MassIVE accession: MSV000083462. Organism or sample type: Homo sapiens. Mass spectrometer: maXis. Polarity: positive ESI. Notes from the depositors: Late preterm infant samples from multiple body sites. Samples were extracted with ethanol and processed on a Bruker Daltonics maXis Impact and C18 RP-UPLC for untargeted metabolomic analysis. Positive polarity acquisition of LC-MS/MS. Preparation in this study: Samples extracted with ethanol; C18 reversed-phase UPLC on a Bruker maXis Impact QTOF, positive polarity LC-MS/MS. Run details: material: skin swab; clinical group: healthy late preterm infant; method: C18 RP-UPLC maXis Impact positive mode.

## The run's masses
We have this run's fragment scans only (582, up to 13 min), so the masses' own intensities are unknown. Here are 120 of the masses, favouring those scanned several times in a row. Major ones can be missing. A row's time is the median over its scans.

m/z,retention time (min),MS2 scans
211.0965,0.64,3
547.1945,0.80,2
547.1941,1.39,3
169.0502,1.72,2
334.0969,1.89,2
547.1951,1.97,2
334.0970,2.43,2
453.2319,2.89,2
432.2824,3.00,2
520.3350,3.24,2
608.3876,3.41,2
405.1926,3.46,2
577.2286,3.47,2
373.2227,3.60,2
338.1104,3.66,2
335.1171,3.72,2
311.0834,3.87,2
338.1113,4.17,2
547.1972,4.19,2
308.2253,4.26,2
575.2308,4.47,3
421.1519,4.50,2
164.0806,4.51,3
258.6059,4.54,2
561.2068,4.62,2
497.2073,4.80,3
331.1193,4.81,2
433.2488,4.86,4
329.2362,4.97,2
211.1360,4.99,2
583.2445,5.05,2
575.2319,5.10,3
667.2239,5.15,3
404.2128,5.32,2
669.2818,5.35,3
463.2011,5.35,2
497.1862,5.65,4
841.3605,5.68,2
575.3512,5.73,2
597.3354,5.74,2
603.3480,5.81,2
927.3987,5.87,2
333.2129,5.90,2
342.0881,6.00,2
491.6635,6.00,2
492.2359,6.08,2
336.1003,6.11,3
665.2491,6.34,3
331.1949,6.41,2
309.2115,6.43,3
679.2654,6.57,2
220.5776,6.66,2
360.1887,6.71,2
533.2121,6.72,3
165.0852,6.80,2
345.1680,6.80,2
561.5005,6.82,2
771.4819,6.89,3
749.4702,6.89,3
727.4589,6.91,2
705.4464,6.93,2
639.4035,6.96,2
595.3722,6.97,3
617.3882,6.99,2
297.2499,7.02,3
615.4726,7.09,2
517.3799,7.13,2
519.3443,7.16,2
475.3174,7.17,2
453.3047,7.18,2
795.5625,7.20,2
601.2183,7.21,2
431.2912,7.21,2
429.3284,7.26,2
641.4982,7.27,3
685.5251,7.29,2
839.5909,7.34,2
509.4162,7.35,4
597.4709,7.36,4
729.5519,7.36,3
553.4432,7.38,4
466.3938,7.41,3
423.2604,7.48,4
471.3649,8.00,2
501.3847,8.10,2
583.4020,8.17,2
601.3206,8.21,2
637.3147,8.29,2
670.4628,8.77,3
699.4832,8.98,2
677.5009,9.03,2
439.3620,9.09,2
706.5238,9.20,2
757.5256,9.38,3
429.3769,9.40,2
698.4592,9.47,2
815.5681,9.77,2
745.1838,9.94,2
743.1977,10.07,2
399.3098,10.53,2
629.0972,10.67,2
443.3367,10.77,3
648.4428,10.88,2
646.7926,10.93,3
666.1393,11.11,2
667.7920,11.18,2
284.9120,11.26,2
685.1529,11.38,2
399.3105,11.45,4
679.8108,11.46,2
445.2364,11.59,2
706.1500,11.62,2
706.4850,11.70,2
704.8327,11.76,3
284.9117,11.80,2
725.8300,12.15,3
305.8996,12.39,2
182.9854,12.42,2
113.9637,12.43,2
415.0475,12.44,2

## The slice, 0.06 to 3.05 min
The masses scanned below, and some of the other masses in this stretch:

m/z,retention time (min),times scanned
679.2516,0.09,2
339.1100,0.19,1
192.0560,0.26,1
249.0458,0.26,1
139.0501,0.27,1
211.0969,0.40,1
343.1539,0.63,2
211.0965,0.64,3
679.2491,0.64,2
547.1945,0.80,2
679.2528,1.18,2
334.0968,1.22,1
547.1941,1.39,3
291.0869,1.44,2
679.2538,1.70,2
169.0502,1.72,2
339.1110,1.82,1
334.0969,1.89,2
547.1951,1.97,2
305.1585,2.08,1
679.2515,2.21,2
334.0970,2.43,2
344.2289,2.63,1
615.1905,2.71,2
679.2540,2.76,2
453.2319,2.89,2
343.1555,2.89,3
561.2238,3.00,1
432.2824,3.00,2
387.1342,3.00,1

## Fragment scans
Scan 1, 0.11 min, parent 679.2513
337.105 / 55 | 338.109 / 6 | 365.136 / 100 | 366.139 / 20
Tentative formulas, best first: C40H39O10+, score 0.17.

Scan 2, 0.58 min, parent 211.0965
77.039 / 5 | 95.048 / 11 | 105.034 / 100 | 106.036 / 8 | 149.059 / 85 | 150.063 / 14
Likely 2-(2-Hydroxyethoxy)ethyl benzoate, O=C(OCCOCCO)c1ccccc1 (C11H14O4, [M+H]+). Class: Benzene and substituted derivatives.
Annotated peaks: m/z 77.039 C6H5+ phenyl; m/z 95.048 C6H7O+; m/z 105.034 C7H5O+ benzoyl; m/z 149.059 C9H9O2+ (*CCOC(=O)c1ccccc1)
Candidates for C11H14O4 [M+H]+, with the chance of each: 2-(2-Hydroxyethoxy)ethyl benzoate, O=C(OCCOCCO)c1ccccc1: 0.76; other: 0.24

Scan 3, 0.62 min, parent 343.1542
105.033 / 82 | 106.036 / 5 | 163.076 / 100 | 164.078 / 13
Tentatively Di(propylene glycol) dibenzoate, CC(COCC(C)OC(=O)c1ccccc1)OC(=O)c1ccccc1 (C20H22O5, [M+H]+). Class: Benzene and substituted derivatives.
Annotated peaks: m/z 105.033 C7H5O+; m/z 163.076 C10H11O2+
Candidates for C20H22O5 [M+H]+, with the chance of each: Di(propylene glycol) dibenzoate, CC(COCC(C)OC(=O)c1ccccc1)OC(=O)c1ccccc1: 0.61; 2-(2-benzoyloxypropoxy)propyl benzoate, CC(COC(=O)c1ccccc1)OCC(C)OC(=O)c1ccccc1: 0.11; 3-(3-benzoyloxypropoxy)propyl benzoate, O=C(OCCCOCCCOC(=O)c1ccccc1)c1ccccc1: 0.10; 2-(1-benzoyloxypropan-2-yloxy)propyl benzoate, CC(COC(=O)c1ccccc1)OC(C)COC(=O)c1ccccc1: 0.09; other: 0.09

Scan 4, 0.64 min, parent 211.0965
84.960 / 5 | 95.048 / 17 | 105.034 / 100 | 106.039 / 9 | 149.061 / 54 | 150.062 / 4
Likely 2-(2-Hydroxyethoxy)ethyl benzoate, O=C(OCCOCCO)c1ccccc1 (C11H14O4, [M+H]+). Class: Benzene and substituted derivatives.
Annotated peaks: m/z 95.048 C6H7O+; m/z 105.034 C7H5O+ benzoyl; m/z 149.061 C9H9O2+ (*CCOC(=O)c1ccccc1)
Candidates for C11H14O4 [M+H]+, with the chance of each: 2-(2-Hydroxyethoxy)ethyl benzoate, O=C(OCCOCCO)c1ccccc1: 0.75; other: 0.25

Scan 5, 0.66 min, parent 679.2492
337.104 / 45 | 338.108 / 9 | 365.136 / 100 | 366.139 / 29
Tentative formulas, best first: C29H43O18+, score 0.12.

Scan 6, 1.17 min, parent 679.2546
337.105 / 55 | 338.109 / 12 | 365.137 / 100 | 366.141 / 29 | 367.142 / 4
Tentative formulas, best first: C40H39O10+, score 0.15.

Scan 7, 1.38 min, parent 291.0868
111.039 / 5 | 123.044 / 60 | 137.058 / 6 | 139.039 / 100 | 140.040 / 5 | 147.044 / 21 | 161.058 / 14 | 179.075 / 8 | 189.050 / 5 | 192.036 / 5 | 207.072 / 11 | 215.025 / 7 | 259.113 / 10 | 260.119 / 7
Likely epicatechin, Oc1cc(O)c2c(c1)OC(c1ccc(O)c(O)c1)C(O)C2 (C15H14O6, [M+H]+). Class: Flavonoids.
Annotated peaks: m/z 123.044 C7H7O2+; m/z 137.058 C8H9O2+; m/z 139.039 C7H7O3+; m/z 147.044 C9H7O2+; m/z 161.058 C10H9O2+
Candidates for C15H14O6 [M+H]+, with the chance of each: epicatechin, Oc1cc(O)c2c(c1)OC(c1ccc(O)c(O)c1)C(O)C2: 0.80; other: 0.20

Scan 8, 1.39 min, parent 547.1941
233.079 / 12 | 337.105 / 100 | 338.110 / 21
Tentative formulas, best first: C26H31N2O11+, score 0.10.

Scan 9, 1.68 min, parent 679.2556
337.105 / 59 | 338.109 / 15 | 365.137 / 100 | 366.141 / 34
Tentative formulas, best first: C33H43O15+, score 0.16; C40H39O10+, score 0.10; C28H43N2O17+, score 0.09.

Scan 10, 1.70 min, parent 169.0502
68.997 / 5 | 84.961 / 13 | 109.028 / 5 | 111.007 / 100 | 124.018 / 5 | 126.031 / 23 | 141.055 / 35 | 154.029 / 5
Tentatively 2,6-Dimethoxyquinone, COC1=CC(=O)C=C(OC)C1=O (C8H8O4, [M+H]+). Class: Organooxygen compounds.
Annotated peaks: m/z 68.997 C3HO2+; m/z 109.028 C6H5O2+; m/z 111.007 C5H3O3+; m/z 141.055 C7H9O3+
Candidates for C8H8O4 [M+H]+, with the chance of each: 2,6-Dimethoxyquinone, COC1=CC(=O)C=C(OC)C1=O: 0.60; 2,5-Dimethoxy-1,4-benzoquinone, COC1=CC(=O)C(OC)=CC1=O: 0.14; 4,5-dimethoxycyclohexa-3,5-diene-1,2-dione, COC1=CC(=O)C(=O)C=C1OC: 0.05; 3,5-dimethoxycyclohexa-3,5-diene-1,2-dione, COC1=CC(=O)C(=O)C(OC)=C1: 0.04; other: 0.17

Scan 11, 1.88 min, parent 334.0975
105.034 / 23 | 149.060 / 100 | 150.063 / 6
Unknown.

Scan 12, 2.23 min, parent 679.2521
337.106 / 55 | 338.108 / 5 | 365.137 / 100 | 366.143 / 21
Tentative formulas, best first: C40H39O10+, score 0.11.

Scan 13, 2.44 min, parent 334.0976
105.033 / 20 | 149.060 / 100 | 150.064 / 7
No confident match or formula.

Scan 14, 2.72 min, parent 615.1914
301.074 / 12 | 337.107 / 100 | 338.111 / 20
Tentative formulas, best first: C25H36NaO16+, score 0.43.

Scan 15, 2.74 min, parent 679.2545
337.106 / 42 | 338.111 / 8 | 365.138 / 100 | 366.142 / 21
Tentative formulas, best first: C40H39O10+, score 0.17.

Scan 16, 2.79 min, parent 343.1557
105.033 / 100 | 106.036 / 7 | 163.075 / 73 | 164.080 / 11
Tentatively Di(propylene glycol) dibenzoate, CC(COCC(C)OC(=O)c1ccccc1)OC(=O)c1ccccc1 (C20H22O5, [M+H]+). Class: Benzene and substituted derivatives.
Annotated peaks: m/z 105.033 C7H5O+; m/z 163.075 C10H11O2+
Candidates for C20H22O5 [M+H]+, with the chance of each: Di(propylene glycol) dibenzoate, CC(COCC(C)OC(=O)c1ccccc1)OC(=O)c1ccccc1: 0.61; 2-(2-benzoyloxypropoxy)propyl benzoate, CC(COC(=O)c1ccccc1)OCC(C)OC(=O)c1ccccc1: 0.11; 3-(3-benzoyloxypropoxy)propyl benzoate, O=C(OCCCOCCCOC(=O)c1ccccc1)c1ccccc1: 0.10; 2-(1-benzoyloxypropan-2-yloxy)propyl benzoate, CC(COC(=O)c1ccccc1)OC(C)COC(=O)c1ccccc1: 0.09; other: 0.09

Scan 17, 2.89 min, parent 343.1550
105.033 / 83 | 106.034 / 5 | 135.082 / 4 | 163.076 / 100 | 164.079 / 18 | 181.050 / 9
Tentatively Di(propylene glycol) dibenzoate, CC(COCC(C)OC(=O)c1ccccc1)OC(=O)c1ccccc1 (C20H22O5, [M+H]+). Class: Benzene and substituted derivatives.
Annotated peaks: m/z 105.033 C7H5O+; m/z 135.082 C9H11O+; m/z 163.076 C10H11O2+; m/z 181.050 C9H9O4+
Candidates for C20H22O5 [M+H]+, with the chance of each: Di(propylene glycol) dibenzoate, CC(COCC(C)OC(=O)c1ccccc1)OC(=O)c1ccccc1: 0.61; 2-(2-benzoyloxypropoxy)propyl benzoate, CC(COC(=O)c1ccccc1)OCC(C)OC(=O)c1ccccc1: 0.11; 3-(3-benzoyloxypropoxy)propyl benzoate, O=C(OCCCOCCCOC(=O)c1ccccc1)c1ccccc1: 0.10; 2-(1-benzoyloxypropan-2-yloxy)propyl benzoate, CC(COC(=O)c1ccccc1)OC(C)COC(=O)c1ccccc1: 0.09; other: 0.09

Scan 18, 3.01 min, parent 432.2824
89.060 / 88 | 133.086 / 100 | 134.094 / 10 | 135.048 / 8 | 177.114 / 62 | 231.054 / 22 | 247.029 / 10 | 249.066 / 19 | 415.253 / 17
Likely Nonaethylene glycol, OCCOCCOCCOCCOCCOCCOCCOCCOCCO (C18H38O10, [M+NH4]+). Class: Organooxygen compounds.
Annotated peaks: m/z 89.060 C4H9O2+ (*CCOCCO); m/z 133.086 C6H13O3+ (*CCOCCOCCO); m/z 177.114 C8H17O4+ (*CCOCCOCCOCCO); m/z 415.253 C18H39O10+
Candidates for C18H38O10 [M+NH4]+, with the chance of each: Nonaethylene glycol, OCCOCCOCCOCCOCCOCCOCCOCCOCCO: 0.89; other: 0.11

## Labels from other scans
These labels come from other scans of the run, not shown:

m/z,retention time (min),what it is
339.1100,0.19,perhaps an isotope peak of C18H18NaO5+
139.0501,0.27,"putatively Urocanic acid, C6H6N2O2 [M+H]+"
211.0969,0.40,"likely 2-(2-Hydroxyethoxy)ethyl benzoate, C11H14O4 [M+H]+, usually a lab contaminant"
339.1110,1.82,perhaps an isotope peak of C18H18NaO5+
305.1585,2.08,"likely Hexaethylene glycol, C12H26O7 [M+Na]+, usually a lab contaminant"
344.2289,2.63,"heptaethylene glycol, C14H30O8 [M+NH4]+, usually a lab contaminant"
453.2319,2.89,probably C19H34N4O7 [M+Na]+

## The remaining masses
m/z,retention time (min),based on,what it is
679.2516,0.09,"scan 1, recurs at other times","unknown (perhaps background, or a peak's tail)"
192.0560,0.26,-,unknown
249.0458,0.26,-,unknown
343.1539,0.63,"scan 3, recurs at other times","tentatively Di(propylene glycol) dibenzoate, C20H22O5 [M+H]+, usually a lab contaminant (perhaps background, or a peak's tail)"
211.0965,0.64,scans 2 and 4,"likely 2-(2-Hydroxyethoxy)ethyl benzoate, C11H14O4 [M+H]+, usually a lab contaminant"
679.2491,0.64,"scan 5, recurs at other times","unknown (perhaps background, or a peak's tail)"
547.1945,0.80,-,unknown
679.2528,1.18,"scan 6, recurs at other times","unknown (perhaps background, or a peak's tail)"
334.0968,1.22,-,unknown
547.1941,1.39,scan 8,unknown
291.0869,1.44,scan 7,"likely epicatechin, C15H14O6 [M+H]+"
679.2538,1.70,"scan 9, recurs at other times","unknown (perhaps background, or a peak's tail)"
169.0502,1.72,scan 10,"tentatively 2,6-Dimethoxyquinone, C8H8O4 [M+H]+"
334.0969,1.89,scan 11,unknown
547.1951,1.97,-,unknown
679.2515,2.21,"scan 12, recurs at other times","unknown (perhaps background, or a peak's tail)"
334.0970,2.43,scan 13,unknown
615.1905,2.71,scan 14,unknown
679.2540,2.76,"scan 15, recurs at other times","unknown (perhaps background, or a peak's tail)"
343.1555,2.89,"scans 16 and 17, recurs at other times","tentatively Di(propylene glycol) dibenzoate, C20H22O5 [M+H]+, usually a lab contaminant (perhaps background, or a peak's tail)"
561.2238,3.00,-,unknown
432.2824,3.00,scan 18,"likely Nonaethylene glycol, C18H38O10 [M+NH4]+, usually a lab contaminant"
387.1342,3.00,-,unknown